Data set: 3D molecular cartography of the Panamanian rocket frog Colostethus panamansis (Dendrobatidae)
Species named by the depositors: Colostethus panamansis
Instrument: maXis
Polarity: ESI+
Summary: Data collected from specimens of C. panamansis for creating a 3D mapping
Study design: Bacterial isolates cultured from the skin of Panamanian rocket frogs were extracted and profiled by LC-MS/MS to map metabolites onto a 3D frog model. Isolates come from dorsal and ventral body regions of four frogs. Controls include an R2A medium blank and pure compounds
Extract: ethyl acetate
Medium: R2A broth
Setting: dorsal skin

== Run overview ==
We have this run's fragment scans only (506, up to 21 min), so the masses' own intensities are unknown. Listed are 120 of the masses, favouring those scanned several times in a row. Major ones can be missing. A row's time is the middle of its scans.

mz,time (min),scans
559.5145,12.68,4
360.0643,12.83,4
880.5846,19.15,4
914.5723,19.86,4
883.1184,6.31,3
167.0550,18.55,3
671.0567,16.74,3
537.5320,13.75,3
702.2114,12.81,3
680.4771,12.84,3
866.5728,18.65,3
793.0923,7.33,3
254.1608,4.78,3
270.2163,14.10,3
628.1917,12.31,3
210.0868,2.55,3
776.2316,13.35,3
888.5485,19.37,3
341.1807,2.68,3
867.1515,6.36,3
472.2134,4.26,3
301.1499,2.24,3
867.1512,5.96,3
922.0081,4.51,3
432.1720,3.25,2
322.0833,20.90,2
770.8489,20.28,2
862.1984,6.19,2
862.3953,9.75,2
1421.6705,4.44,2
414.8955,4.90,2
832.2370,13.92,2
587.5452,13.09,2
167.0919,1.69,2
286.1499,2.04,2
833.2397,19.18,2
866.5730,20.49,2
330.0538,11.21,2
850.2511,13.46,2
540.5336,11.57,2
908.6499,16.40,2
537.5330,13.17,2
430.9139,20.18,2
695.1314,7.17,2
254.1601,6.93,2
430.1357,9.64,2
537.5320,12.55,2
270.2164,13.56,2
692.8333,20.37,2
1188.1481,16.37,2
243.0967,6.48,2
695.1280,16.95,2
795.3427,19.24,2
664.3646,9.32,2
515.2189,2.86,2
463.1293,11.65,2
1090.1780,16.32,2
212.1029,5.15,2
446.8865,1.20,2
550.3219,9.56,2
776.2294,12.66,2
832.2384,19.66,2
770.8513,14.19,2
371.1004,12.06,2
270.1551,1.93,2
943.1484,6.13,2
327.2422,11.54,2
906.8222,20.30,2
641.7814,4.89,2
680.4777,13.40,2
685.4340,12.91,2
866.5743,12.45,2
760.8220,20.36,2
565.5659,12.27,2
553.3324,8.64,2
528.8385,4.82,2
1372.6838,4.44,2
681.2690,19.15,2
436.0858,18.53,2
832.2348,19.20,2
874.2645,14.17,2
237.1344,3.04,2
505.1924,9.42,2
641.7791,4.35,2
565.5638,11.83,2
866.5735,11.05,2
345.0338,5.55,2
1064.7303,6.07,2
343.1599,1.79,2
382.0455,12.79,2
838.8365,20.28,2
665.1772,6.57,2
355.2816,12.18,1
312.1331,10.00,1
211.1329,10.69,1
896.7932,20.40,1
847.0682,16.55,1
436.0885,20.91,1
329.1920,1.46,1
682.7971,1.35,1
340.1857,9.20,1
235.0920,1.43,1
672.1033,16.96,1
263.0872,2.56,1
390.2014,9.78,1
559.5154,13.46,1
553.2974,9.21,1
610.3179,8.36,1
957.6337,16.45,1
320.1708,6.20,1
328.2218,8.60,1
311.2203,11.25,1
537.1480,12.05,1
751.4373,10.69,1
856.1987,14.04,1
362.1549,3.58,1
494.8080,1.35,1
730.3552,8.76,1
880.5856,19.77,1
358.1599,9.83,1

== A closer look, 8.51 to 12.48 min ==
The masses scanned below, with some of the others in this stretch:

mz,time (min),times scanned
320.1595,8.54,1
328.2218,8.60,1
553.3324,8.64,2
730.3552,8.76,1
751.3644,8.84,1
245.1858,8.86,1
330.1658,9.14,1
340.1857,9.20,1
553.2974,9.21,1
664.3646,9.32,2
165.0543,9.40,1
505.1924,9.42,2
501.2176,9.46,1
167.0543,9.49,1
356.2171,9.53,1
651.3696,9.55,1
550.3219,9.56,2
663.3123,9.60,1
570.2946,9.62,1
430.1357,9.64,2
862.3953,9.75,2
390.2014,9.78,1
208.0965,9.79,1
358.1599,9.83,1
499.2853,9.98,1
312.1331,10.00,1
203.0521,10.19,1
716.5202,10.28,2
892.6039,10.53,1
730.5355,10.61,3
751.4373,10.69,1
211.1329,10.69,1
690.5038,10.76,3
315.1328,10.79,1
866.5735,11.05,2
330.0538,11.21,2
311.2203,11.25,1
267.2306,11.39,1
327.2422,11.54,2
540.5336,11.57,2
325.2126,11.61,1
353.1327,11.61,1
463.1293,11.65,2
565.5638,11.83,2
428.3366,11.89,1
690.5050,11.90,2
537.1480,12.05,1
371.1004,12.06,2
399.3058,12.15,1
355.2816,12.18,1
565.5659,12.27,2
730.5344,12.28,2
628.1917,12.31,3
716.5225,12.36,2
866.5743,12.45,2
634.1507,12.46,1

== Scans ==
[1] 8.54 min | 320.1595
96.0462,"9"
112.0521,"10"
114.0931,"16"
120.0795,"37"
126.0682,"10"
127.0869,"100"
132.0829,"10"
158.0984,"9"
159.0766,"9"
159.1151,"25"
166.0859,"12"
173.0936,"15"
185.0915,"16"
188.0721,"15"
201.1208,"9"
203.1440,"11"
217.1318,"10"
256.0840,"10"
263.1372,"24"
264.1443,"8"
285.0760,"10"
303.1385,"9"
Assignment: Tentative formulas, best first: C16H22N3O4+, score 0.25. Low-mass fragments fit 114.0931 C6H12NO+, 96.0462 C5H6NO+.

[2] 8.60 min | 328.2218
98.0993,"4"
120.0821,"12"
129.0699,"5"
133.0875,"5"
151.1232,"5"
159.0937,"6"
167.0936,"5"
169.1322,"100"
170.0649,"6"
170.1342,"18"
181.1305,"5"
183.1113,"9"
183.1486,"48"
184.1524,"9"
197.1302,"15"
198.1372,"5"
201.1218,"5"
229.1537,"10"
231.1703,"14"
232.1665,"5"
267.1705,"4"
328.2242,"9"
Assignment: Ion formula probably C16H30N3O4+. This scan alone may not settle the call. (p = 0.71).
Peaks: m/z 120.0821 C8H10N+ | m/z 129.0699 C10H9+ | m/z 151.1232 C9H15N2+ | m/z 169.1322 C9H17N2O+ | m/z 183.1113 C9H15N2O2+ | m/z 183.1486 C10H19N2O+ | m/z 201.1218 C9H17N2O3+ | m/z 229.1537 C11H21N2O3+ (loss of C5H9NO) | m/z 231.1703 C11H23N2O3+ (loss of C5H7NO) | m/z 232.1665 C10H22N3O3+ (loss of C6H8O) | m/z 267.1705 C14H23N2O3+ (loss of C2H7NO) | m/z 328.2242 precursor
Chance of each structure for C16H29N3O4 [M+H]+: Diprotin B, CC(C)CC(NC(=O)C1CCCN1C(=O)C(N)C(C)C)C(=O)O: 0.24 | CCC(C)C(NC(=O)C1CCCN1C(=O)C(N)C(C)C)C(=O)O: 0.21 | Ile-Pro-Val, CCC(C)C(N)C(=O)N1CCCC1C(=O)NC(C(=O)O)C(C)C: 0.04 | something else: 0.51

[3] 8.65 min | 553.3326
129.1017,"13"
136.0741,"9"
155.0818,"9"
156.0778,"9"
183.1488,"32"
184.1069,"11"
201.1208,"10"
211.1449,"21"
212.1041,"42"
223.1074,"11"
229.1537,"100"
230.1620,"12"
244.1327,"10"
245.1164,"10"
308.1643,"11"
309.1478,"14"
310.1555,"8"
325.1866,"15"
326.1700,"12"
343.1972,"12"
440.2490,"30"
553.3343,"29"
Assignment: Ion C26H45N6O7+, likely [M+H]+ of C26H44N6O7; structure open. (p = 0.94).
Peaks: m/z 129.1017 C6H13N2O+ | m/z 155.0818 C7H11N2O2+ | m/z 156.0778 C6H10N3O2+ | m/z 183.1488 C10H19N2O+ | m/z 184.1069 C8H14N3O2+ | m/z 211.1449 C11H19N2O2+ | m/z 212.1041 C9H14N3O3+ | m/z 223.1074 C11H15N2O3+ | m/z 229.1537 C11H21N2O3+ | m/z 230.1620 C9H20N5O2+ | m/z 244.1327 C15H18NO2+ | m/z 309.1478 C15H21N2O5+ | m/z 440.2490 C20H34N5O6+ | m/z 553.3343 precursor

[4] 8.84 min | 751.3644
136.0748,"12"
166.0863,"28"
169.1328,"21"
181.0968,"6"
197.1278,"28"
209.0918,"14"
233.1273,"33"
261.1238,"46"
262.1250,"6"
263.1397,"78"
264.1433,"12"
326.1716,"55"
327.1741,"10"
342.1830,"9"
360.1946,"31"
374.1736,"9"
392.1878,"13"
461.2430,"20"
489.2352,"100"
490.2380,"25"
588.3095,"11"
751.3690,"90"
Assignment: Likely CC(C)C(NC(=O)C1CCCN1C(=O)C(N)Cc1ccc(O)cc1)C(=O)NC(CCC(=O)O)C(=O)N1CCCC1C(=O)NC(Cc1ccccc1)C(=O)O or a close isomer (C38H50N6O10, [M+H]+). (p = 0.78). Likely class: Carboxylic acids and derivatives.
Peaks: m/z 136.0748 C8H10NO+ | m/z 166.0863 C9H12NO2+ | m/z 169.1328 C9H17N2O+ | m/z 181.0968 C9H13N2O2+ | m/z 197.1278 C10H17N2O2+ | m/z 209.0918 C10H13N2O3+ | m/z 233.1273 C13H17N2O2+ | m/z 261.1238 C14H17N2O3+ | m/z 263.1397 C14H19N2O3+ | m/z 751.3690 precursor

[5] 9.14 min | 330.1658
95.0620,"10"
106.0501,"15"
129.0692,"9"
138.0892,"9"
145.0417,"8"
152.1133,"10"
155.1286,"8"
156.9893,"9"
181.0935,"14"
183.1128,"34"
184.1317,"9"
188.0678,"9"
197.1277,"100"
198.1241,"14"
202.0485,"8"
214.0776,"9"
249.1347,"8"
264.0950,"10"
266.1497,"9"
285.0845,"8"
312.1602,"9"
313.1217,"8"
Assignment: Ion formula probably C14H24N3O6+. (p = 0.58).
Peaks: m/z 95.0620 C5H7N2+ | m/z 106.0501 C3H8NO3+ | m/z 129.0692 C10H9+ | m/z 138.0892 C3H12N3O3+ | m/z 156.9893 C4HN2O5+ | m/z 183.1128 C9H15N2O2+ | m/z 184.1317 C10H18NO2+ | m/z 188.0678 C6H10N3O4+ | m/z 197.1277 C10H17N2O2+ | m/z 198.1241 C9H16N3O2+ | m/z 202.0485 C11H8NO3+ | m/z 249.1347 C11H21O6+ (loss of C3H3N3) | m/z 264.0950 C12H14N3O4+ | m/z 266.1497 C13H20N3O3+ (loss of CH2O2 + H2O)

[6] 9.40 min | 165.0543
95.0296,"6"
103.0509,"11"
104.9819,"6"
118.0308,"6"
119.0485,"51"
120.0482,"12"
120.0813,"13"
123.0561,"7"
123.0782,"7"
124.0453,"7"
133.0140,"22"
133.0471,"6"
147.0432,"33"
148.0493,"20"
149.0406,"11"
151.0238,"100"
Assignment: Precursor loses H2O to 147.0432, CH2O2 to 119.0485.

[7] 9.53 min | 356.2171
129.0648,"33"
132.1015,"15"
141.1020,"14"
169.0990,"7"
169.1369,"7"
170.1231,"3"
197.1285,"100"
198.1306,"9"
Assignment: Tentative formulas, best first: C17H30N3O5+, score 0.14.

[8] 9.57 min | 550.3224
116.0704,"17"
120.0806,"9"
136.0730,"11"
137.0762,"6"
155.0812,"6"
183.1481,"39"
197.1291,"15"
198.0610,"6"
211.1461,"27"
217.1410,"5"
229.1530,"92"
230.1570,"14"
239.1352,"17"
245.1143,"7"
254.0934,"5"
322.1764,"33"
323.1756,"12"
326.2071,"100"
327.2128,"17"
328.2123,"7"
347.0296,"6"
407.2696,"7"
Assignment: Ion C27H44N5O7+, likely [M+H]+ of C27H43N5O7; structure open. (p = 0.95).
Peaks: m/z 116.0704 C5H10NO2+ | m/z 120.0806 C8H10N+ | m/z 155.0812 C7H11N2O2+ | m/z 183.1481 C10H19N2O+ | m/z 197.1291 C10H17N2O2+ | m/z 229.1530 C11H21N2O3+ | m/z 239.1352 C7H19N4O5+ | m/z 245.1143 C10H17N2O5+ | m/z 254.0934 C14H12N3O2+ | m/z 322.1764 C16H24N3O4+

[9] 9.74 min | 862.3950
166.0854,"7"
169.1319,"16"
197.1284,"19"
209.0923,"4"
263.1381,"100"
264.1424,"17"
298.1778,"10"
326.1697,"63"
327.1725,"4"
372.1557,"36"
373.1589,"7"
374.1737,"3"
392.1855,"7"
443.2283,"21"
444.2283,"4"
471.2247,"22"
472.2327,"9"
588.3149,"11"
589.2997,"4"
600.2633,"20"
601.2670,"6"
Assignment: Ion C43H56N7O12+, likely [M+H]+ of C43H55N7O12; structure open. (p = 0.79).
Peaks: m/z 197.1284 C10H17N2O2+ | m/z 209.0923 C10H13N2O3+

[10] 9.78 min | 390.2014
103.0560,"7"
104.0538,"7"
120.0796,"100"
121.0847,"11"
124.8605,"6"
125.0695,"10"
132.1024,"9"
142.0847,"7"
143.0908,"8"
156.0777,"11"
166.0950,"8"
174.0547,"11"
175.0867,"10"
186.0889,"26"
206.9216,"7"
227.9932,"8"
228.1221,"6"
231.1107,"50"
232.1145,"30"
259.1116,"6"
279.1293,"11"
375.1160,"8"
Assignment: No confident match or formula.

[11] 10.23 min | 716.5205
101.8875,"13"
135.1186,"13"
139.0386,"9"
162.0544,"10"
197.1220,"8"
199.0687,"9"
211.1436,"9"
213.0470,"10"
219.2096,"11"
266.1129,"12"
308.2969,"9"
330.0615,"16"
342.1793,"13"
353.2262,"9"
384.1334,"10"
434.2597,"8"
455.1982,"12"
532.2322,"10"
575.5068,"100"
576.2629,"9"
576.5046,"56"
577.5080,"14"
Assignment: Level 3: PE 34:2 | C39H74NO8P | [M+H]+. Sum composition; the individual chains are not resolved.
Peaks: m/z 135.1186 C10H15+ | m/z 139.0386 C7H7O3+ | m/z 162.0544 C9H8NO2+ | m/z 211.1436 C9H24O3P+ | m/z 219.2096 C16H27+ | m/z 266.1129 C10H21NO5P+ | m/z 308.2969 C20H38NO+ | m/z 575.5068 C37H67O4+

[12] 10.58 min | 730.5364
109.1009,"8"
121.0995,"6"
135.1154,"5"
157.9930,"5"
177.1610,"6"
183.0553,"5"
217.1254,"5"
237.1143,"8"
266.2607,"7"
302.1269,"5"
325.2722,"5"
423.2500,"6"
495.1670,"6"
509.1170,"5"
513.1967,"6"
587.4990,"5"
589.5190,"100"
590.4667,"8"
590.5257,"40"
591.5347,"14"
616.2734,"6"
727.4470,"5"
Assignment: phosphatidylethanolamine; PE 35:2; C40H76NO8P; [M+H]+. Sum composition; the individual chains are not resolved.
Peaks: m/z 109.1009 C8H13+ | m/z 121.0995 C9H13+ | m/z 135.1154 C10H15+ | m/z 325.2722 C20H37O3+ | m/z 423.2500 C20H40O7P+ | m/z 589.5190 C38H69O4+ | m/z 590.5257 C34H73NO4P+ | m/z 591.5347 C38H71O4+

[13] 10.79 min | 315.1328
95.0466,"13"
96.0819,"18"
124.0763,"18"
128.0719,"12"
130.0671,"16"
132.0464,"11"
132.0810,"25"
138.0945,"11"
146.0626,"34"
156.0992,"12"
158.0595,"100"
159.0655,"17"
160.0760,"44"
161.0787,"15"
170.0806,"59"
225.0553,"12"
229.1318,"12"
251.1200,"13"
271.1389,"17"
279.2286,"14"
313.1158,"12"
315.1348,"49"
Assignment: Ion formula probably C17H19N2O4+. This scan alone may not settle the call. (p = 0.72).
Peaks: m/z 96.0819 C6H10N+ | m/z 124.0763 C7H10NO+ | m/z 128.0719 C6H10NO2+ | m/z 132.0810 C9H10N+ | m/z 158.0595 C10H8NO+ | m/z 160.0760 C10H10NO+ | m/z 170.0806 C8H12NO3+ | m/z 225.0553 C14H9O3+ (loss of C3H10N2O) | m/z 229.1318 C14H17N2O+ (loss of C3H2O3) | m/z 251.1200 C16H15N2O+ (loss of CH2O2 + H2O) | m/z 315.1348 precursor

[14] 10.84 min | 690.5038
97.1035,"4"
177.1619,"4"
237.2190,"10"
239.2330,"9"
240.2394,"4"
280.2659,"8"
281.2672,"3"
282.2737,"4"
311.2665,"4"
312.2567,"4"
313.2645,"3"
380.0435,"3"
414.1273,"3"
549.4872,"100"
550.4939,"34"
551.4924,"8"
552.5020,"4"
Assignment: PE 32:1, C37H72NO8P, [M+H]+; phosphatidylethanolamine by its class-specific fragments. Only the total of carbons and double bonds is known.
Peaks: m/z 177.1619 C13H21+ | m/z 237.2190 C16H29O+ | m/z 280.2659 C18H34NO+ | m/z 549.4872 C35H65O4+ | m/z 550.4939 C31H69NO4P+

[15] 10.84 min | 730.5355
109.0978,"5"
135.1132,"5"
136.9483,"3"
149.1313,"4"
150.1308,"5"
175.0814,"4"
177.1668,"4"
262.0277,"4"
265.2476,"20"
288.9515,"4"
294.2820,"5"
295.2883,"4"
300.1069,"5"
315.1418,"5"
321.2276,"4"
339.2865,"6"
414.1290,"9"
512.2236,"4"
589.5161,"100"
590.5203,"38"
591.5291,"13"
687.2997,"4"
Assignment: Fragments are those of a phosphatidylethanolamine. Mass fits PE 35:2, C40H76NO8P, as [M+H]+.
Peaks: m/z 294.2820 C19H36NO+ | m/z 339.2865 C21H39O3+ | m/z 589.5161 C38H69O4+

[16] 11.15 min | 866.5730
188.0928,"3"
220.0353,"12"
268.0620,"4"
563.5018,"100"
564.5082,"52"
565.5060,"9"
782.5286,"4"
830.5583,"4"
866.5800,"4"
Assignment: Ion formula probably C44H85NO13P+. (p = 0.66).
Peaks: m/z 220.0353 C7H11NO5P+ | m/z 268.0620 C15H10NO4+ | m/z 564.5082 C32H71NO4P+ | m/z 782.5286 C43H77NO9P+ | m/z 866.5800 precursor

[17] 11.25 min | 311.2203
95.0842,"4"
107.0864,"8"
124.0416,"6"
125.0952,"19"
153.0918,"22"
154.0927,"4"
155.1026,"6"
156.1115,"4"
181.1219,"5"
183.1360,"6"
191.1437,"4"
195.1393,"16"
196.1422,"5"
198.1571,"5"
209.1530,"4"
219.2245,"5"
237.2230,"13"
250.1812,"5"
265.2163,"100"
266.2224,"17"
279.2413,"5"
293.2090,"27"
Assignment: Ion C18H31O4+, likely [M+H]+ of C18H30O4; structure open. (p = 0.76).
Peaks: m/z 95.0842 C7H11+ | m/z 107.0864 C8H11+ | m/z 125.0952 C8H13O+ | m/z 153.0918 C9H13O2+ | m/z 181.1219 C11H17O2+ | m/z 183.1360 C11H19O2+ | m/z 191.1437 C13H19O+ | m/z 195.1393 C12H19O2+ | m/z 209.1530 C13H21O2+ | m/z 237.2230 C16H29O+ (loss of C2H2O3) | m/z 265.2163 C17H29O2+ (loss of CH2O2) | m/z 293.2090 C18H29O3+ (loss of H2O)

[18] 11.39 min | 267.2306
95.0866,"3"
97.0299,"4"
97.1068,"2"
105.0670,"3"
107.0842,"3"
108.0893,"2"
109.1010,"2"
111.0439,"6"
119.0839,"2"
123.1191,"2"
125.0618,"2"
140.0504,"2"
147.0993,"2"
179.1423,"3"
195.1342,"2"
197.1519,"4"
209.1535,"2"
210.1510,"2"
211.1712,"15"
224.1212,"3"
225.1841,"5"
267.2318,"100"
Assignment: Tentative formulas, best first: C17H31O2+, score 0.34. Precursor loses C3H6 to 225.1841. Low-mass fragments fit 95.0866 C7H11+.

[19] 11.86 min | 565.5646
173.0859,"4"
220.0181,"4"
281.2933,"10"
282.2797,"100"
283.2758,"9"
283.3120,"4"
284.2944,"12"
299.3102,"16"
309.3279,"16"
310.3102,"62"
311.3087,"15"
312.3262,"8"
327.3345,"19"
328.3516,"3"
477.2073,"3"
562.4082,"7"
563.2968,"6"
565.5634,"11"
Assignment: Ion C36H73N2O2+, likely [M+H]+ of C36H72N2O2; structure open. (p = 0.95).
Peaks: m/z 281.2933 C18H37N2+ | m/z 282.2797 C18H36NO+ | m/z 283.2758 C17H35N2O+ | m/z 284.2944 C18H38NO+ | m/z 309.3279 C20H41N2+ | m/z 310.3102 C20H40NO+ | m/z 311.3087 C19H39N2O+ | m/z 312.3262 C20H42NO+ | m/z 327.3345 C20H43N2O+ | m/z 565.5634 precursor
Chance of each structure for C36H72N2O2 [M+H]+: N-[2-(hexadecanoylamino)ethyl]octadecanamide, CCCCCCCCCCCCCCCCCC(=O)NCCNC(=O)CCCCCCCCCCCCCCC: 0.55 | something else: 0.45

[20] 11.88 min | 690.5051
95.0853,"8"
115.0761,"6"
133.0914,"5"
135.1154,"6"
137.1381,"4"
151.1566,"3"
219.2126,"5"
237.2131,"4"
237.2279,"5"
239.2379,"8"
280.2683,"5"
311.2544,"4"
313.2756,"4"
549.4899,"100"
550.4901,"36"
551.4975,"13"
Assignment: Level 3: PE 32:1 | C37H72NO8P | [M+H]+. Sum composition; the individual chains are not resolved.
Peaks: m/z 95.0853 C7H11+ | m/z 115.0761 C6H11O2+ | m/z 135.1154 C10H15+ | m/z 219.2126 C16H27+ | m/z 239.2379 C16H31O+ | m/z 311.2544 C19H35O3+ | m/z 549.4899 C35H65O4+ | m/z 550.4901 C31H69NO4P+

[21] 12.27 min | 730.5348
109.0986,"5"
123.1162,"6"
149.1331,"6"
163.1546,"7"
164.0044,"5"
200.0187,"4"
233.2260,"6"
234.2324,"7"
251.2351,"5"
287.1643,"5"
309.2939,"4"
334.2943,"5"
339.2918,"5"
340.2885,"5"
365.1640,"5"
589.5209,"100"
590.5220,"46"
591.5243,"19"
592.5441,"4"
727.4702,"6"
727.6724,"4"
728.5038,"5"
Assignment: Lipid: PE 35:2 (C40H76NO8P, [M+H]+). Sum composition; the individual chains are not resolved.
Peaks: m/z 123.1162 C9H15+ | m/z 149.1331 C11H17+ | m/z 233.2260 C17H29+ | m/z 251.2351 C17H31O+ | m/z 334.2943 C18H40NO4+ | m/z 589.5209 C38H69O4+

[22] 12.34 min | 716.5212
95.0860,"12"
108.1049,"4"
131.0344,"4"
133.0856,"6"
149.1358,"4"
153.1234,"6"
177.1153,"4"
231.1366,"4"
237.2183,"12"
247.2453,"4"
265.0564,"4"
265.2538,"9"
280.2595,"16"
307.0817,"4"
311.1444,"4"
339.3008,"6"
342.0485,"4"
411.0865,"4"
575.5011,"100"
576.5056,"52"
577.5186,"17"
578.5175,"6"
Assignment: [M+H]+ of PE 34:2, C39H74NO8P (rule-based lipid annotation).
Peaks: m/z 95.0860 C7H11+ | m/z 265.2538 C18H33O+ | m/z 339.3008 C25H39+ | m/z 575.5011 C37H67O4+ | m/z 577.5186 C37H69O4+ | m/z 578.5175 C36H68NO4+

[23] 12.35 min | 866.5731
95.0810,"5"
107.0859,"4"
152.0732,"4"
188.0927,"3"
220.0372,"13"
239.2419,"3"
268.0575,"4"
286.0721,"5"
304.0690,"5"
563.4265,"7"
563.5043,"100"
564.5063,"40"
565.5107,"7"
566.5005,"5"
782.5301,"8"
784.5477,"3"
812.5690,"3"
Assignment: Ion formula probably C44H85NO13P+. (p = 0.66).
Peaks: m/z 304.0690 C11H14NO9+ | m/z 563.4265 C34H59O6+ | m/z 563.5043 C36H67O4+ | m/z 782.5301 C43H77NO9P+

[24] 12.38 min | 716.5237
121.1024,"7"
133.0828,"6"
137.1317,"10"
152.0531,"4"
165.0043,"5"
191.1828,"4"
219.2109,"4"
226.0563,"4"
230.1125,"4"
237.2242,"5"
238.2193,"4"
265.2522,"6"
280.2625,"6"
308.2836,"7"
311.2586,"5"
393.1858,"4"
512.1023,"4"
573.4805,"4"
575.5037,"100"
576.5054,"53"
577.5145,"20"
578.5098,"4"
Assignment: Fragments are those of a phosphatidylethanolamine. Mass fits PE 34:2, C39H74NO8P, as [M+H]+. Only the total of carbons and double bonds is known.
Peaks: m/z 121.1024 C9H13+ | m/z 137.1317 C10H17+ | m/z 219.2109 C16H27+ | m/z 230.1125 C7H21NO5P+ | m/z 265.2522 C18H33O+ | m/z 280.2625 C18H34NO+ | m/z 311.2586 C19H35O3+ | m/z 575.5037 C37H67O4+

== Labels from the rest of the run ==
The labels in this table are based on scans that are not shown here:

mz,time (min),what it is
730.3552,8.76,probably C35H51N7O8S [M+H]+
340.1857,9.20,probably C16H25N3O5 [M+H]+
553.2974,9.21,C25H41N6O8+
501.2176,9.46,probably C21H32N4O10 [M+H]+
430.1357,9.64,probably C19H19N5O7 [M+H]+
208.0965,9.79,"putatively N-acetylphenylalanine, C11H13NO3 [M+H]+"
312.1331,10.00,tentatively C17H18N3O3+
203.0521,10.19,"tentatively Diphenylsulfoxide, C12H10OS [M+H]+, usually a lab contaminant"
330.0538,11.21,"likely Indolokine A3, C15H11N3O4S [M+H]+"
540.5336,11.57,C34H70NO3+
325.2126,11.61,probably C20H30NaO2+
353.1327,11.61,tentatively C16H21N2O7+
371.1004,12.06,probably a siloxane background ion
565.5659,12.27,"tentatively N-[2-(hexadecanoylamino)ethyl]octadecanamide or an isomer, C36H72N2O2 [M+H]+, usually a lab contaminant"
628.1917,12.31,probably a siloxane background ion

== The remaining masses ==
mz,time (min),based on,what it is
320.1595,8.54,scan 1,unassigned
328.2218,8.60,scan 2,tentatively C16H30N3O4+
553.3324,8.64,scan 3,probably C26H44N6O7 [M+H]+
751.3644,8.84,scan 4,"likely CC(C)C(NC(=O)C1CCCN1C(=O)C(N)Cc1ccc(O)cc1)C(=O)NC(CCC(=O)O)C(=O)N1CCCC1C(=O)NC(Cc1ccccc1)C(=O)O or an isomer, C38H50N6O10 [M+H]+"
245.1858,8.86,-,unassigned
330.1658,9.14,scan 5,tentatively C14H24N3O6+
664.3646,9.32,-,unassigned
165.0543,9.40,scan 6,unassigned
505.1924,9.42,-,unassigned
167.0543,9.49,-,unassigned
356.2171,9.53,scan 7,unassigned
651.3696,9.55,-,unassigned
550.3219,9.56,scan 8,probably C27H43N5O7 [M+H]+
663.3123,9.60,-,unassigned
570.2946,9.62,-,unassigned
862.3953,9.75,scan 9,probably C43H55N7O12 [M+H]+
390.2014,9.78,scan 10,unassigned
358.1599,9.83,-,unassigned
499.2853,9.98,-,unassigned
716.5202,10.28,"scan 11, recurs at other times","PE 34:2, C39H74NO8P [M+H]+ (perhaps background, or a peak's tail)"
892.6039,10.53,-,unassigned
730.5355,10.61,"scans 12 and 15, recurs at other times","PE 35:2, C40H76NO8P [M+H]+ (perhaps background, or a peak's tail)"
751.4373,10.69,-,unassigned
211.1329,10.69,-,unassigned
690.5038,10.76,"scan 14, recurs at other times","PE 32:1, C37H72NO8P [M+H]+ (perhaps background, or a peak's tail)"
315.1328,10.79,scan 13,tentatively C17H19N2O4+
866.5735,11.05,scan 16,tentatively C44H85NO13P+
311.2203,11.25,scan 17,probably C18H30O4 [M+H]+
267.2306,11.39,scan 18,unassigned
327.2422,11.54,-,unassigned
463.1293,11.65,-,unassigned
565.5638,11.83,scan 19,probably C36H72N2O2 [M+H]+
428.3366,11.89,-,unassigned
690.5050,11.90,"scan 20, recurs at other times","PE 32:1, C37H72NO8P [M+H]+ (perhaps background, or a peak's tail)"
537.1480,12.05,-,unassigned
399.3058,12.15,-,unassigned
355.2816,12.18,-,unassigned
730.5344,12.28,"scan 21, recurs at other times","PE 35:2, C40H76NO8P [M+H]+ (perhaps background, or a peak's tail)"
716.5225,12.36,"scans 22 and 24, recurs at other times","PE 34:2, C39H74NO8P [M+H]+ (perhaps background, or a peak's tail)"
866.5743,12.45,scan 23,tentatively C44H85NO13P+
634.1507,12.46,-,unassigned